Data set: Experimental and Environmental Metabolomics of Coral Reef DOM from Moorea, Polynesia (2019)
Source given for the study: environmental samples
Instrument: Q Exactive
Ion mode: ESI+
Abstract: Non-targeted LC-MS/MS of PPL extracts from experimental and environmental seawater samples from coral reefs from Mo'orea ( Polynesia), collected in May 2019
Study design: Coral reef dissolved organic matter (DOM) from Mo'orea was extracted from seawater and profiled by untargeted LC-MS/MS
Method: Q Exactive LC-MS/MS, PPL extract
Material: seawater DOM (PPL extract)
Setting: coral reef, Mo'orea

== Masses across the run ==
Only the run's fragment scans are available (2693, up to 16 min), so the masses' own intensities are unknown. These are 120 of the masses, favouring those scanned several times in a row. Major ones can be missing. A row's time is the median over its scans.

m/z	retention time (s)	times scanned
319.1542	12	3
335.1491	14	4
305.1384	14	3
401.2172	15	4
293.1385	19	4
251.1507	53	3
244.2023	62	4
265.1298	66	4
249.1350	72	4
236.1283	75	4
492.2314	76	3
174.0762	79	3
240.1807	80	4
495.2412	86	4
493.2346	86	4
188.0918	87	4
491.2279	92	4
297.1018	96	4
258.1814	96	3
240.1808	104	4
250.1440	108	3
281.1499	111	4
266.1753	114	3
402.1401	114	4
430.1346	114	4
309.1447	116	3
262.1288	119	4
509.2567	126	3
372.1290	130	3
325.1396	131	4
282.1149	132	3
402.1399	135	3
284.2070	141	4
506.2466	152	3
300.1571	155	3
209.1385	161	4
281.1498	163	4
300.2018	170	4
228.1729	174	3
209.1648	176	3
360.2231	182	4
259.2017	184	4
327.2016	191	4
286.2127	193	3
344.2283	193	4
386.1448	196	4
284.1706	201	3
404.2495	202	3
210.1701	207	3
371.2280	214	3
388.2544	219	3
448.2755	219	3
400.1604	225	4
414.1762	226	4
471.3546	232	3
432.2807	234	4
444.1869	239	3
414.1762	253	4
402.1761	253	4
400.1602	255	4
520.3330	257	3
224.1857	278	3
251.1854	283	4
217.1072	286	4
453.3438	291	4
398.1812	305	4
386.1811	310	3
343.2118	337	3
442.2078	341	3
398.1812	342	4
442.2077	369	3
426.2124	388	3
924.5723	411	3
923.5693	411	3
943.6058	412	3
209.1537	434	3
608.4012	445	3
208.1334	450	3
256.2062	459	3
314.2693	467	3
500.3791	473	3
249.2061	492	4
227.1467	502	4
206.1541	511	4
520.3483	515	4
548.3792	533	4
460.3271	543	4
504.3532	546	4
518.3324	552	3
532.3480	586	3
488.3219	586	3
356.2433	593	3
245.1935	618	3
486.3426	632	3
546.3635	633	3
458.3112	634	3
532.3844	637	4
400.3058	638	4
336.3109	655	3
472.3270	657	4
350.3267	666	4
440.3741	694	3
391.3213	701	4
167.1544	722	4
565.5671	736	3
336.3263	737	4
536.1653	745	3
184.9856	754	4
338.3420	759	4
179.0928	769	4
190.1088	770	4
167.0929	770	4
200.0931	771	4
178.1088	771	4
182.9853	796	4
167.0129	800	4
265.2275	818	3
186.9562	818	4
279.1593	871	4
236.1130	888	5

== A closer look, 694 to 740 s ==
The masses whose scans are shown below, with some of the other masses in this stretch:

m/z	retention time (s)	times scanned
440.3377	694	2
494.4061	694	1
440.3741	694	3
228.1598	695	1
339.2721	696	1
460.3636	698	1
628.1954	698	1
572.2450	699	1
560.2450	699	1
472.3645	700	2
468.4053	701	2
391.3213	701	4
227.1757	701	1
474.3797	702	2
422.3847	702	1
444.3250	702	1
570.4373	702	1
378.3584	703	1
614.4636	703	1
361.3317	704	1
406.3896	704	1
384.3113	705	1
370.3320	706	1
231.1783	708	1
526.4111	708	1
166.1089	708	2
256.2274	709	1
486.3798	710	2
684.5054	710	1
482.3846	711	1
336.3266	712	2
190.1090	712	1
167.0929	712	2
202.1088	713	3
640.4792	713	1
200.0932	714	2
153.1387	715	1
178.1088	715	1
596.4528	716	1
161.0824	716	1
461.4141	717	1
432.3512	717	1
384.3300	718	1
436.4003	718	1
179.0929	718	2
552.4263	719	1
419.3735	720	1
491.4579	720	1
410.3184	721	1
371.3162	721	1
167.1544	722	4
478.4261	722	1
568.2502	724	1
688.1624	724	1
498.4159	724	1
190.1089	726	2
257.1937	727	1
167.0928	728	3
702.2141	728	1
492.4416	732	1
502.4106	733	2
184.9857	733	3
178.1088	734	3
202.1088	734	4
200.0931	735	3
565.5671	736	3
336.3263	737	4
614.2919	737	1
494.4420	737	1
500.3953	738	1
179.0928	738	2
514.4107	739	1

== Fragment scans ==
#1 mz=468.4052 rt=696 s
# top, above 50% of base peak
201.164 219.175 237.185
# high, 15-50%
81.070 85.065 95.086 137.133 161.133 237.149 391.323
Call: Tentative composition C28H54NO4+. Confidence 0.88.
Assigned peaks:
- 237.185 C15H25O2+
- 237.149 C14H21O3+
- 219.175 C15H23O+
- 201.164 C15H21+
- 161.133 C12H17+
- 137.133 C10H17+
- 95.086 C7H11+
- 85.065 C5H9O+
- 81.070 C6H9+

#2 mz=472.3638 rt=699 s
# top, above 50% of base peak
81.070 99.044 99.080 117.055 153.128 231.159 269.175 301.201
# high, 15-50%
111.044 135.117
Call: Tentative composition C26H50NO6+. Confidence 0.56.
Assigned peaks:
- 301.201 C16H29O5+
- 269.175 C15H25O4+
- 231.159 C12H23O4+
- 153.128 C10H17O+
- 135.117 C10H15+
- 117.055 C5H9O3+
- 111.044 C6H7O2+
- 99.080 C6H11O+
- 99.044 C5H7O2+
- 81.070 C6H9+

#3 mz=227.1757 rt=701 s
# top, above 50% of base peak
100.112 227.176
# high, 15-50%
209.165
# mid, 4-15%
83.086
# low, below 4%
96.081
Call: Composition C12H23N2O2+; not identified further. Confidence 1.00.
Assigned peaks:
- 227.176 C12H23N2O2+ (precursor)
- 209.165 C12H21N2O+ (H2O lost)
- 100.112 C6H14N+
- 83.086 C6H11+

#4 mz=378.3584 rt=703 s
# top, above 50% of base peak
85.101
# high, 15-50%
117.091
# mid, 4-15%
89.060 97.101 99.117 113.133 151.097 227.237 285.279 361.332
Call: [M+NH4]+ of C21H44O4; a weak lead is 1-[1-(1-dodecoxypropan-2-yloxy)propan-2-yloxy]propan-2-ol, CCCCCCCCCCCCOCC(C)OCC(C)OCC(C)O or something close to it. Confidence 0.57.
Assigned peaks:
- 361.332 C21H45O4+ (NH3 lost)
- 285.279 C18H37O2+
- 151.097 C6H15O4+
- 117.091 C6H13O2+
- 113.133 C8H17+
- 99.117 C7H15+
- 97.101 C7H13+
- 85.101 C6H13+

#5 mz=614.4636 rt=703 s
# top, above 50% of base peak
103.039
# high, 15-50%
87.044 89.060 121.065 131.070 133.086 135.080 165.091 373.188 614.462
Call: Likely formula C34H60O8 ([M+NH4]+, ion C34H64NO8+). Confidence 0.95.
Assigned peaks:
- 614.462 C34H64NO8+ (precursor)
- 373.188 C18H29O8+
- 165.091 C10H13O2+
- 135.080 C9H11O+
- 131.070 C6H11O3+
- 121.065 C8H9O+
- 103.039 C4H7O3+
- 87.044 C4H7O2+

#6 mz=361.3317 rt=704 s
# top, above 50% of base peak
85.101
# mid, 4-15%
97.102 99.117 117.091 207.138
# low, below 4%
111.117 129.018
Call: Appears at about the same time as scan 4, and the two masses fit one molecule, C21H44O4, as [M+NH4]+ there and [M+H]+ here. So this ion is probably C21H45O4+.
Assigned peaks:
- 117.091 C6H13O2+
- 99.117 C7H15+
- 97.102 C7H13+
- 85.101 C6H13+
Possible structures for C21H44O4 [M+H]+ (probability):
- 2-[2-(2-pentadecoxyethoxy)ethoxy]ethanol, CCCCCCCCCCCCCCCOCCOCCOCCO 0.16
- 1-[1-(1-dodecoxypropan-2-yloxy)propan-2-yloxy]propan-2-ol, CCCCCCCCCCCCOCC(C)OCC(C)OCC(C)O 0.03
- not listed 0.81

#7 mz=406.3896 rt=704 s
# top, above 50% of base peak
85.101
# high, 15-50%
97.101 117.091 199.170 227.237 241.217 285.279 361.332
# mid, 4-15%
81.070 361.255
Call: Tentative composition C23H52NO4+. Confidence 0.54.
Assigned peaks:
- 361.332 C21H45O4+ (C2H7N lost)
- 199.170 C12H23O2+
- 117.091 C6H13O2+
- 97.101 C7H13+
- 85.101 C6H13+
- 81.070 C6H9+

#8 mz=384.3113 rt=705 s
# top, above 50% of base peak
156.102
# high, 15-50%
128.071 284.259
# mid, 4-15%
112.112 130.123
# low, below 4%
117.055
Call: Composition C22H42NO4+; not identified further. Confidence 1.00.
Assigned peaks:
- 284.259 C17H34NO2+
- 156.102 C8H14NO2+
- 130.123 C7H16NO+
- 128.071 C6H10NO2+
- 112.112 C7H14N+

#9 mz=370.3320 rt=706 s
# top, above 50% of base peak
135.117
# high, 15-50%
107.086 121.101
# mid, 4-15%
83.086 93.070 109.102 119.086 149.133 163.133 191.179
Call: Tentative composition C22H44NO3+. Confidence 0.78.
Assigned peaks:
- 191.179 C14H23+
- 163.133 C8H19O3+
- 149.133 C11H17+
- 135.117 C10H15+
- 121.101 C9H13+
- 119.086 C9H11+
- 109.102 C8H13+
- 107.086 C8H11+
- 93.070 C7H9+
- 83.086 C6H11+

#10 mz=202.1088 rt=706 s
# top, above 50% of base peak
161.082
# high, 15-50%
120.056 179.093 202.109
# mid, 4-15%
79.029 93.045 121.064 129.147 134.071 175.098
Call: Composition C10H12N5+; not identified further. Confidence 0.99.
Assigned peaks:
- 202.109 C10H12N5+ (precursor)
- 175.098 C9H11N4+ (HCN lost)
- 161.082 C8H9N4+ (C2H3N lost)
- 134.071 C7H8N3+ (C3H4N2 lost)
- 120.056 C6H6N3+ (C4H6N2 lost)
- 93.045 C5H5N2+
- 79.029 C4H3N2+

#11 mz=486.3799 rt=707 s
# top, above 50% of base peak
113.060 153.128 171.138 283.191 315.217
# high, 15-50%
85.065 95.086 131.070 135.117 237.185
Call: Likely formula C27H48O6 ([M+NH4]+, ion C27H52NO6+). Confidence 0.91.
Assigned peaks:
- 315.217 C17H31O5+
- 283.191 C16H27O4+
- 237.185 C15H25O2+
- 171.138 C10H19O2+
- 153.128 C10H17O+
- 135.117 C10H15+
- 131.070 C6H11O3+
- 113.060 C6H9O2+
- 95.086 C7H11+
- 85.065 C5H9O+

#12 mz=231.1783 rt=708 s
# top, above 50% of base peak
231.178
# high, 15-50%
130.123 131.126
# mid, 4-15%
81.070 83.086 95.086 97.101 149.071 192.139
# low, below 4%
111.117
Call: Composition C13H27OS+; not identified further. This scan alone may not settle the call.

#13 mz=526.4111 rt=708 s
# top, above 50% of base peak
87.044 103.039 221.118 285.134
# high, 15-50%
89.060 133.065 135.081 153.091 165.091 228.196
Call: Tentative composition C30H56NO6+. Confidence 0.51.
Assigned peaks:
- 285.134 C14H21O6+
- 228.196 C13H26NO2+
- 221.118 C13H17O3+
- 165.091 C10H13O2+
- 153.091 C9H13O2+
- 135.081 C9H11O+
- 133.065 C9H9O+
- 103.039 C4H7O3+
- 87.044 C4H7O2+

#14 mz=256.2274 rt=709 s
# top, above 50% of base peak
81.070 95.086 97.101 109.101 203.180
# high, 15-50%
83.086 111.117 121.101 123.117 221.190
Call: Composition C15H30NO2+; not identified further. Confidence 0.99.
Assigned peaks:
- 221.190 C15H25O+ (H2O + NH3 lost)
- 203.180 C15H23+ (2 H2O + NH3 lost)
- 123.117 C9H15+
- 121.101 C9H13+
- 111.117 C8H15+
- 109.101 C8H13+
- 97.101 C7H13+
- 95.086 C7H11+
- 83.086 C6H11+
- 81.070 C6H9+

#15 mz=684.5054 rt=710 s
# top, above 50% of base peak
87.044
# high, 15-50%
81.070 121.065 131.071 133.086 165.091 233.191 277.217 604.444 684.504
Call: Tentative composition C38H70NO9+. Confidence 0.72.
Assigned peaks:
- 684.504 C38H70NO9+ (precursor)
- 604.444 C32H62NO9+ (C6H8 lost)
- 277.217 C18H29O2+
- 233.191 C16H25O+
- 165.091 C10H13O2+
- 131.071 C6H11O3+
- 121.065 C8H9O+
- 87.044 C4H7O2+
- 81.070 C6H9+

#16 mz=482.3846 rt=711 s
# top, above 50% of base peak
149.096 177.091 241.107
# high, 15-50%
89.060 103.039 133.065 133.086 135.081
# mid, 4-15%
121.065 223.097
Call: Tentative composition C28H52NO5+. Confidence 0.52.
Assigned peaks:
- 241.107 C12H17O5+
- 223.097 C12H15O4+
- 177.091 C11H13O2+
- 149.096 C10H13O+
- 135.081 C9H11O+
- 133.065 C9H9O+
- 121.065 C8H9O+
- 103.039 C4H7O3+

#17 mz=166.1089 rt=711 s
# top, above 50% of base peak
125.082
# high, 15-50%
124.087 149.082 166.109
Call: Composition C7H12N5+; not identified further. Confidence 1.00.
Assigned peaks:
- 166.109 C7H12N5+ (precursor)
- 149.082 C7H9N4+ (NH3 lost)
- 125.082 C5H9N4+ (C2H3N lost)
- 124.087 C6H10N3+ (CH2N2 lost)

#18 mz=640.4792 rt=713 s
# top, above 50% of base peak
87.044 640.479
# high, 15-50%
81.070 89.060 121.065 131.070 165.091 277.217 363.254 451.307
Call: Candidate ion formulas, none certain: C36H66NO8+, score 0.81. If C36H66NO8+: fragment formulas: 451.307 C26H43O6+, 363.254 C22H35O4+, 277.217 C18H29O2+, 165.091 C10H13O2+, 131.070 C6H11O3+, 121.065 C8H9O+, 87.044 C4H7O2+, 81.070 C6H9+.

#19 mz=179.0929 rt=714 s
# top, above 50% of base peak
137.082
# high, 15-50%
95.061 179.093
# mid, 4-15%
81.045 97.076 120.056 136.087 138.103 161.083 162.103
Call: Composition C8H11N4O+; not identified further. Confidence 0.96.
Assigned peaks:
- 179.093 C8H11N4O+ (precursor)
- 161.083 C8H9N4+ (H2O lost)
- 137.082 C6H9N4+ (C2H2O lost)
- 136.087 C7H10N3+ (HNCO lost)
- 120.056 C6H6N3+ (C2H5NO lost)
- 97.076 C5H9N2+ (C3H2N2O lost)
- 95.061 C5H7N2+ (C3H4N2O lost)
- 81.045 C4H5N2+ (C4H6N2O lost)

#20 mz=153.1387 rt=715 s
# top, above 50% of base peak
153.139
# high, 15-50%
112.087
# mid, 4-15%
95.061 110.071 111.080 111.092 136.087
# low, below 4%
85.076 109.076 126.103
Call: Tentative composition C9H17N2+. The call may need more than this one scan.

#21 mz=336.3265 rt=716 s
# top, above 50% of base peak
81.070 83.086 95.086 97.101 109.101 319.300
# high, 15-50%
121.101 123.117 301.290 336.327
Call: Composition C22H42NO+; not identified further. Confidence 0.99.
Assigned peaks:
- 336.327 C22H42NO+ (precursor)
- 319.300 C22H39O+ (NH3 lost)
- 301.290 C22H37+ (H2O + NH3 lost)
- 123.117 C9H15+
- 121.101 C9H13+
- 109.101 C8H13+
- 97.101 C7H13+
- 95.086 C7H11+
- 83.086 C6H11+
- 81.070 C6H9+

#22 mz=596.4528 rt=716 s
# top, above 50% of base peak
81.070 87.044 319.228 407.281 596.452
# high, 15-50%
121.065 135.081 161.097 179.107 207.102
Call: Likely formula C34H58O7 ([M+NH4]+, ion C34H62NO7+). Confidence 0.79.
Assigned peaks:
- 596.452 C34H62NO7+ (precursor)
- 407.281 C24H39O5+
- 319.228 C20H31O3+
- 207.102 C12H15O3+
- 179.107 C11H15O2+
- 161.097 C11H13O+
- 135.081 C9H11O+
- 121.065 C8H9O+
- 87.044 C4H7O2+
- 81.070 C6H9+

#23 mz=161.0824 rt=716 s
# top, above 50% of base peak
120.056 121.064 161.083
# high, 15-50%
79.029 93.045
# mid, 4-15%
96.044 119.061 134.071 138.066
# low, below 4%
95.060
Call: Composition C8H9N4+; not identified further. Confidence 1.00.
Assigned peaks:
- 161.083 C8H9N4+ (precursor)
- 134.071 C7H8N3+ (HCN lost)
- 121.064 C6H7N3+•
- 120.056 C6H6N3+ (C2H3N lost)
- 119.061 C7H7N2+ (CH2N2 lost)
- 93.045 C5H5N2+ (C3H4N2 lost)
- 79.029 C4H3N2+ (C4H6N2 lost)

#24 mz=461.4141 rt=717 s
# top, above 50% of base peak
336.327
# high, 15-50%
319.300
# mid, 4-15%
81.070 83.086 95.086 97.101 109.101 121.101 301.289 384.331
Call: Low-mass fragments fit 121.101 C9H13+, 109.101 C8H13+, 97.101 C7H13+, 95.086 C7H11+, 83.086 C6H11+, 81.070 C6H9+.

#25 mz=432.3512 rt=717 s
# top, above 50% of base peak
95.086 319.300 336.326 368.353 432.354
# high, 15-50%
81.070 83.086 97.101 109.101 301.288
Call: Candidate ion formulas, none certain: C24H50NO3S+, score 0.80. Top candidate: [M+H]+ of C24H49NO3S. If C24H50NO3S+: fragments: 368.353 C23H46NO2+, 336.326 C22H42NO+, 319.300 C22H39O+, 301.288 C22H37+, 109.101 C8H13+, 97.101 C7H13+, 95.086 C7H11+, 83.086 C6H11+, 81.070 C6H9+.

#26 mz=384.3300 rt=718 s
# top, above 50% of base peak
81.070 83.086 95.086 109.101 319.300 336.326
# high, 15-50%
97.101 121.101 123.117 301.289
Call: Likely formula C23H45NOS ([M+H]+, ion C23H46NOS+). Confidence 0.85.
Assigned peaks:
- 336.326 C22H42NO+ (CH4S lost)
- 319.300 C22H39O+
- 301.289 C22H37+
- 123.117 C9H15+
- 121.101 C9H13+
- 109.101 C8H13+
- 97.101 C7H13+
- 95.086 C7H11+
- 83.086 C6H11+
- 81.070 C6H9+

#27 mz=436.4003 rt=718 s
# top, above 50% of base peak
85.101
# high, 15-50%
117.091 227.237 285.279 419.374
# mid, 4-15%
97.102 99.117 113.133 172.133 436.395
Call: [M+NH4]+ of C24H50O5; a weak lead is 2-[2-[2-(2-hexadecoxyethoxy)ethoxy]ethoxy]ethanol, CCCCCCCCCCCCCCCCOCCOCCOCCOCCO or something close to it. Confidence 0.52.
Assigned peaks:
- 436.395 C24H54NO5+ (precursor)
- 419.374 C24H51O5+ (NH3 lost)
- 227.237 C15H31O+
- 172.133 C9H18NO2+
- 117.091 C6H13O2+
- 113.133 C8H17+
- 99.117 C7H15+
- 97.102 C7H13+
- 85.101 C6H13+
Possible structures for C24H50O5 [M+NH4]+ (probability):
- 2-[2-[2-(2-hexadecoxyethoxy)ethoxy]ethoxy]ethanol, CCCCCCCCCCCCCCCCOCCOCCOCCOCCO 0.43
- CCCCCCCCCCCCOCC(C)OCC(C)OCC(C)OCC(C)O 0.08
- CCCCCCCCCCCCCCCOCC(C)OCCOCCOCCO (in silico) 0.03
- not listed 0.46

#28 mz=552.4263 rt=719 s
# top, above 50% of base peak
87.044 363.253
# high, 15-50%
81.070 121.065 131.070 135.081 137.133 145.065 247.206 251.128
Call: Likely formula C32H54O6 ([M+NH4]+, ion C32H58NO6+). Confidence 0.87.
Assigned peaks:
- 363.253 C22H35O4+
- 251.128 C14H19O4+
- 247.206 C17H27O+
- 145.065 C10H9O+
- 137.133 C10H17+
- 135.081 C9H11O+
- 131.070 C6H11O3+
- 121.065 C8H9O+
- 87.044 C4H7O2+
- 81.070 C6H9+

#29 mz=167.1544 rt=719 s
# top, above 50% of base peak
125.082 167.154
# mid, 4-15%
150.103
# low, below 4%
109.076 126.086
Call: No confident match or formula.

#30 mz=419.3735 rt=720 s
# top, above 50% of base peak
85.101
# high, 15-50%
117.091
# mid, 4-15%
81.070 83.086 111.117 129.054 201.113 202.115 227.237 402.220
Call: Appears at about the same time as scan 27, and together they fit one molecule, C24H50O5, as [M+NH4]+ there and [M+H]+ here. So this ion is probably C24H51O5+.
Assigned peaks:
- 227.237 C15H31O+
- 129.054 C6H9O3+
- 117.091 C6H13O2+
- 111.117 C8H15+
- 85.101 C6H13+
- 83.086 C6H11+
- 81.070 C6H9+
Possible structures for C24H50O5 [M+H]+ (probability):
- 2-[2-[2-(2-hexadecoxyethoxy)ethoxy]ethoxy]ethanol, CCCCCCCCCCCCCCCCOCCOCCOCCOCCO 0.28
- 1-[2-[2-(2-hydroxyethoxy)ethoxy]ethoxy]octadecan-2-ol, CCCCCCCCCCCCCCCCC(O)COCCOCCOCCO 0.05
- not listed 0.67

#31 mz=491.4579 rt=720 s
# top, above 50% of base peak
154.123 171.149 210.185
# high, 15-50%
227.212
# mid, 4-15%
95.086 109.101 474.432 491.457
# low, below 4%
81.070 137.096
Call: Composition C31H59N2O2+; not identified further. Confidence 0.94.
Assigned peaks:
- 491.457 C31H59N2O2+ (precursor)
- 474.432 C31H56NO2+ (NH3 lost)
- 227.212 C13H27N2O+
- 210.185 C13H24NO+
- 171.149 C9H19N2O+
- 154.123 C9H16NO+
- 109.101 C8H13+
- 95.086 C7H11+

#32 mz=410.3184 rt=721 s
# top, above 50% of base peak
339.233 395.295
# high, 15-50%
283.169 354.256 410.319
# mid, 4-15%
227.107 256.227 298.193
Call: Precursor loses C4H8 to 354.256. Candidate ion formulas, none certain: C24H45NO2P+, score 0.12.

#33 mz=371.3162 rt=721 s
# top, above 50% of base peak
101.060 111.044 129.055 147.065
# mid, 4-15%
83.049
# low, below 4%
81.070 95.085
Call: Likely Di(2-ethylhexyl) adipate, CCCCC(CC)COC(=O)CCCCC(=O)OCC(CC)CCCC (C22H42O4, [M+H]+). Confidence 0.87. Likely class: Fatty Acyls.
Assigned peaks:
- 147.065 C6H11O4+
- 129.055 C6H9O3+
- 111.044 C6H7O2+
- 101.060 C5H9O2+
- 83.049 C5H7O+
Possible structures for C22H42O4 [M+H]+ (probability):
- Di(2-ethylhexyl) adipate, CCCCC(CC)COC(=O)CCCCC(=O)OCC(CC)CCCC 0.87
- not listed 0.13

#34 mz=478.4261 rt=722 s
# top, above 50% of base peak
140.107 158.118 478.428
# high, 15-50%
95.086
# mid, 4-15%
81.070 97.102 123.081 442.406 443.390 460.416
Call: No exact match. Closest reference: FA 22:1 amide of gamma-aminobutyric acid ([M+H]+ 424.3785), shifted by +54.0470 (+C4H6). Formula C30H55NO3, [M+H]+. The formula is firmer than the structure.
Assigned peaks:
- 478.428 C30H56NO3+ (precursor)
- 158.118 C8H16NO2+
- 140.107 C8H14NO+
- 97.102 C7H13+
- 95.086 C7H11+
- 81.070 C6H9+

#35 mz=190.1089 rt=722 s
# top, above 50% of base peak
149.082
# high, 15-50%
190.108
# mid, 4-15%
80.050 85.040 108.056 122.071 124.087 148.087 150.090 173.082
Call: Composition C9H12N5+; not identified further. Confidence 0.99.
Assigned peaks:
- 190.108 C9H12N5+ (precursor)
- 173.082 C9H9N4+ (NH3 lost)
- 149.082 C7H9N4+ (C2H3N lost)
- 148.087 C8H10N3+ (CH2N2 lost)
- 124.087 C6H10N3+ (C3H2N2 lost)
- 122.071 C6H8N3+ (C3H4N2 lost)
- 108.056 C5H6N3+ (C4H6N2 lost)
- 80.050 C5H6N+

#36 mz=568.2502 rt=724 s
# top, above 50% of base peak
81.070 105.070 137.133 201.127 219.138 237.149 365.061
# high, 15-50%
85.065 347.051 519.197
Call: Low-mass fragments fit 137.133 C10H17+, 105.070 C8H9+, 85.065 C5H9O+, 81.070 C6H9+. Candidate ion formulas, none certain: C26H38N3O11+, score 0.45.

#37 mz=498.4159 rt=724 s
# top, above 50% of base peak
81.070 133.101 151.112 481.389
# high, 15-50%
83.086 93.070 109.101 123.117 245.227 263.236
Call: Likely formula C29H52O5 ([M+NH4]+, ion C29H56NO5+). Confidence 0.99.
Assigned peaks:
- 481.389 C29H53O5+ (NH3 lost)
- 263.236 C18H31O+
- 245.227 C18H29+
- 151.112 C10H15O+
- 133.101 C10H13+
- 123.117 C9H15+
- 109.101 C8H13+
- 93.070 C7H9+
- 83.086 C6H11+
- 81.070 C6H9+

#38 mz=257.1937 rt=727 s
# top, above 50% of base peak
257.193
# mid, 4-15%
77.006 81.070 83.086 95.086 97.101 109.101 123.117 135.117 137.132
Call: Composition C15H29OS+; not identified further. Confidence 0.95.
Assigned peaks:
- 257.193 C15H29OS+ (precursor)
- 137.132 C10H17+
- 135.117 C10H15+
- 123.117 C9H15+
- 109.101 C8H13+
- 97.101 C7H13+
- 95.086 C7H11+
- 83.086 C6H11+
- 81.070 C6H9+
- 77.006 C2H5OS+

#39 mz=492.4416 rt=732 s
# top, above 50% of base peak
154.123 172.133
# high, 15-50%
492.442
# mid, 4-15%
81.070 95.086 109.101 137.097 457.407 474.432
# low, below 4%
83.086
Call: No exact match. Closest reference: FA 22:1 amide of gamma-aminobutyric acid ([M+H]+ 424.3785), shifted by +68.0626 (+C5H8). Likely C31H57NO3, observed as [M+H]+. The scaffold is a hypothesis.
Assigned peaks:
- 492.442 C31H58NO3+ (precursor)
- 172.133 C9H18NO2+
- 154.123 C9H16NO+
- 109.101 C8H13+
- 95.086 C7H11+
- 83.086 C6H11+
- 81.070 C6H9+

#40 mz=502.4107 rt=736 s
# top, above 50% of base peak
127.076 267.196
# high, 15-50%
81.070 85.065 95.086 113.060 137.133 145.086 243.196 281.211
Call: Composition C28H56NO6+; not identified further. Confidence 0.91.
Assigned peaks:
- 267.196 C16H27O3+
- 243.196 C14H27O3+
- 145.086 C7H13O3+
- 137.133 C10H17+
- 127.076 C7H11O2+
- 113.060 C6H9O2+
- 95.086 C7H11+
- 85.065 C5H9O+
- 81.070 C6H9+

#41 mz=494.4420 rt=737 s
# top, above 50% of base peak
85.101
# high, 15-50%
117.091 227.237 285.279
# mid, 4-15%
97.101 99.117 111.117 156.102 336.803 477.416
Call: Likely formula C27H56O6 ([M+NH4]+, ion C27H60NO6+). Confidence 0.96. Likely class: Organooxygen compounds.
Assigned peaks:
- 477.416 C27H57O6+ (NH3 lost)
- 227.237 C15H31O+
- 156.102 C8H14NO2+
- 117.091 C6H13O2+
- 111.117 C8H15+
- 99.117 C7H15+
- 97.101 C7H13+
- 85.101 C6H13+
Possible structures for C27H56O6 [M+NH4]+ (probability):
- CCCCCCCCCCCCOCC(C)OCC(C)OCC(C)OCC(C)OCC(C)O (in silico) 0.20
- CCCCCCCCCCCCOC(C)COC(C)COC(C)COC(C)COC(C)CO 0.07
- not listed 0.73

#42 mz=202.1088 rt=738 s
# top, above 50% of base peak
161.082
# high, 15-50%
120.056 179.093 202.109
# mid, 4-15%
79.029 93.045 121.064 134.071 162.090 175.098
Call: Composition C10H12N5+; not identified further. Confidence 0.99.
Assigned peaks:
- 202.109 C10H12N5+ (precursor)
- 175.098 C9H11N4+ (HCN lost)
- 161.082 C8H9N4+ (C2H3N lost)
- 134.071 C7H8N3+ (C3H4N2 lost)
- 120.056 C6H6N3+ (C4H6N2 lost)
- 93.045 C5H5N2+
- 79.029 C4H3N2+

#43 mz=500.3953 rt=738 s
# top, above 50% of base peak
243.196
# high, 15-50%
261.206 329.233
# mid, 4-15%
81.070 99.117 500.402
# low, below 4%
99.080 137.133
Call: Composition C28H54NO6+; not identified further. Confidence 0.93.
Assigned peaks:
- 329.233 C18H33O5+
- 261.206 C14H29O4+
- 243.196 C14H27O3+
- 99.117 C7H15+
- 81.070 C6H9+

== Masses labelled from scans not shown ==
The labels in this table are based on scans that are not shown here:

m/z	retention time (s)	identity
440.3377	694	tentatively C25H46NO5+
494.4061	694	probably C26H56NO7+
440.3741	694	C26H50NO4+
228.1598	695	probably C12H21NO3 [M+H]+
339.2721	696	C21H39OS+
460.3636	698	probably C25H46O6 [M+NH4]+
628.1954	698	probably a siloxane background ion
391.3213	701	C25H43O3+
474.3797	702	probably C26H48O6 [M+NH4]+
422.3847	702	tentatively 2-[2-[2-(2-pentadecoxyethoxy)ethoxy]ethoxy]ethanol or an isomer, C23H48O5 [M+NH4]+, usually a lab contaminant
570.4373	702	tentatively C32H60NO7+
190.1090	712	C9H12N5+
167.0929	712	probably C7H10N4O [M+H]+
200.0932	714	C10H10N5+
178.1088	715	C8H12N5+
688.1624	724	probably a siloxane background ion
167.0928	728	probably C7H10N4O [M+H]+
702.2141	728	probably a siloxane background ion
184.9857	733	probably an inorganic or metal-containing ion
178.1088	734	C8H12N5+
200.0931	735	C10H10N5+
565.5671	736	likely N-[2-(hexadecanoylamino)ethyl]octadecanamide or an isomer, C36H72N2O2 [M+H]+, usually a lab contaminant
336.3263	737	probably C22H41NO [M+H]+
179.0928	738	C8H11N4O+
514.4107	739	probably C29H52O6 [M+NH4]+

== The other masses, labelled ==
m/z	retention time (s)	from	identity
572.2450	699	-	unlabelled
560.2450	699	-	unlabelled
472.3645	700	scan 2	tentatively C26H50NO6+
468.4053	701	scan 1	tentatively C28H54NO4+
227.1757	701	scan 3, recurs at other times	C12H23N2O2+ (perhaps background, or a peak's tail)
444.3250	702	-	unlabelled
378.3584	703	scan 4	tentatively 1-[1-(1-dodecoxypropan-2-yloxy)propan-2-yloxy]propan-2-ol or an isomer, C21H44O4 [M+NH4]+, usually a lab contaminant
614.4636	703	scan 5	probably C34H60O8 [M+NH4]+
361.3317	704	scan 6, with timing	probably [M+H]+ of the molecule that gives 378.3584 (C21H44O4), usually a lab contaminant
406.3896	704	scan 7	tentatively C23H52NO4+
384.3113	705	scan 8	C22H42NO4+
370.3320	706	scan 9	tentatively C22H44NO3+
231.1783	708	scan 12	probably C13H27OS+
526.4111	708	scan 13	tentatively C30H56NO6+
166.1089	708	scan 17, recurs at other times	C7H12N5+ (perhaps background, or a peak's tail)
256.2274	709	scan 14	C15H30NO2+
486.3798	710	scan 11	probably C27H48O6 [M+NH4]+
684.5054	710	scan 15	tentatively C38H70NO9+
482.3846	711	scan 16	tentatively C28H52NO5+
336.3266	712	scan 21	C22H42NO+
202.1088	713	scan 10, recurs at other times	C10H12N5+ (perhaps background, or a peak's tail)
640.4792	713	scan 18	unlabelled
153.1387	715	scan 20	tentatively C9H17N2+
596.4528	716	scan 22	probably C34H58O7 [M+NH4]+
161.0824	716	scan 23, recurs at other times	C8H9N4+ (perhaps background, or a peak's tail)
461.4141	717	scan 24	unlabelled
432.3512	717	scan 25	unlabelled
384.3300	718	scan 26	probably C23H45NOS [M+H]+
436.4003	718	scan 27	tentatively 2-[2-[2-(2-hexadecoxyethoxy)ethoxy]ethoxy]ethanol or an isomer, C24H50O5 [M+NH4]+, usually a lab contaminant
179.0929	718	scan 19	C8H11N4O+
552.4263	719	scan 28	probably C32H54O6 [M+NH4]+
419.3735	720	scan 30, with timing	probably [M+H]+ of the molecule that gives 436.4003 (C24H50O5), usually a lab contaminant
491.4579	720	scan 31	C31H59N2O2+
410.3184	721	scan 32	unlabelled
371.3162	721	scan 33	likely Di(2-ethylhexyl) adipate, C22H42O4 [M+H]+, usually a lab contaminant
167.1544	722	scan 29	unlabelled
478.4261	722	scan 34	probably C30H55NO3 [M+H]+
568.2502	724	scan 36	unlabelled
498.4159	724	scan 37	probably C29H52O5 [M+NH4]+
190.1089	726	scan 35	C9H12N5+
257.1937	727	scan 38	C15H29OS+
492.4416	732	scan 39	probably C31H57NO3 [M+H]+
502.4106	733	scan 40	C28H56NO6+
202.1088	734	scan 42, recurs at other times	C10H12N5+ (perhaps background, or a peak's tail)
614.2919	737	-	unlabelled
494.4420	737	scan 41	probably C27H56O6 [M+NH4]+
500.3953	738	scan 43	C28H54NO6+

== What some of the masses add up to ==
- At 703 s, 2 masses probably come from one molecule, tentatively 1-[1-(1-dodecoxypropan-2-yloxy)propan-2-yloxy]propan-2-ol or an isomer (C21H44O4), usually a lab contaminant: 378.3584 [M+NH4]+ and 361.3317 [M+H]+.
- At 718 s, 2 masses probably come from one molecule, tentatively 2-[2-[2-(2-hexadecoxyethoxy)ethoxy]ethoxy]ethanol or an isomer (C24H50O5), usually a lab contaminant: 436.4003 [M+NH4]+ and 419.3735 [M+H]+.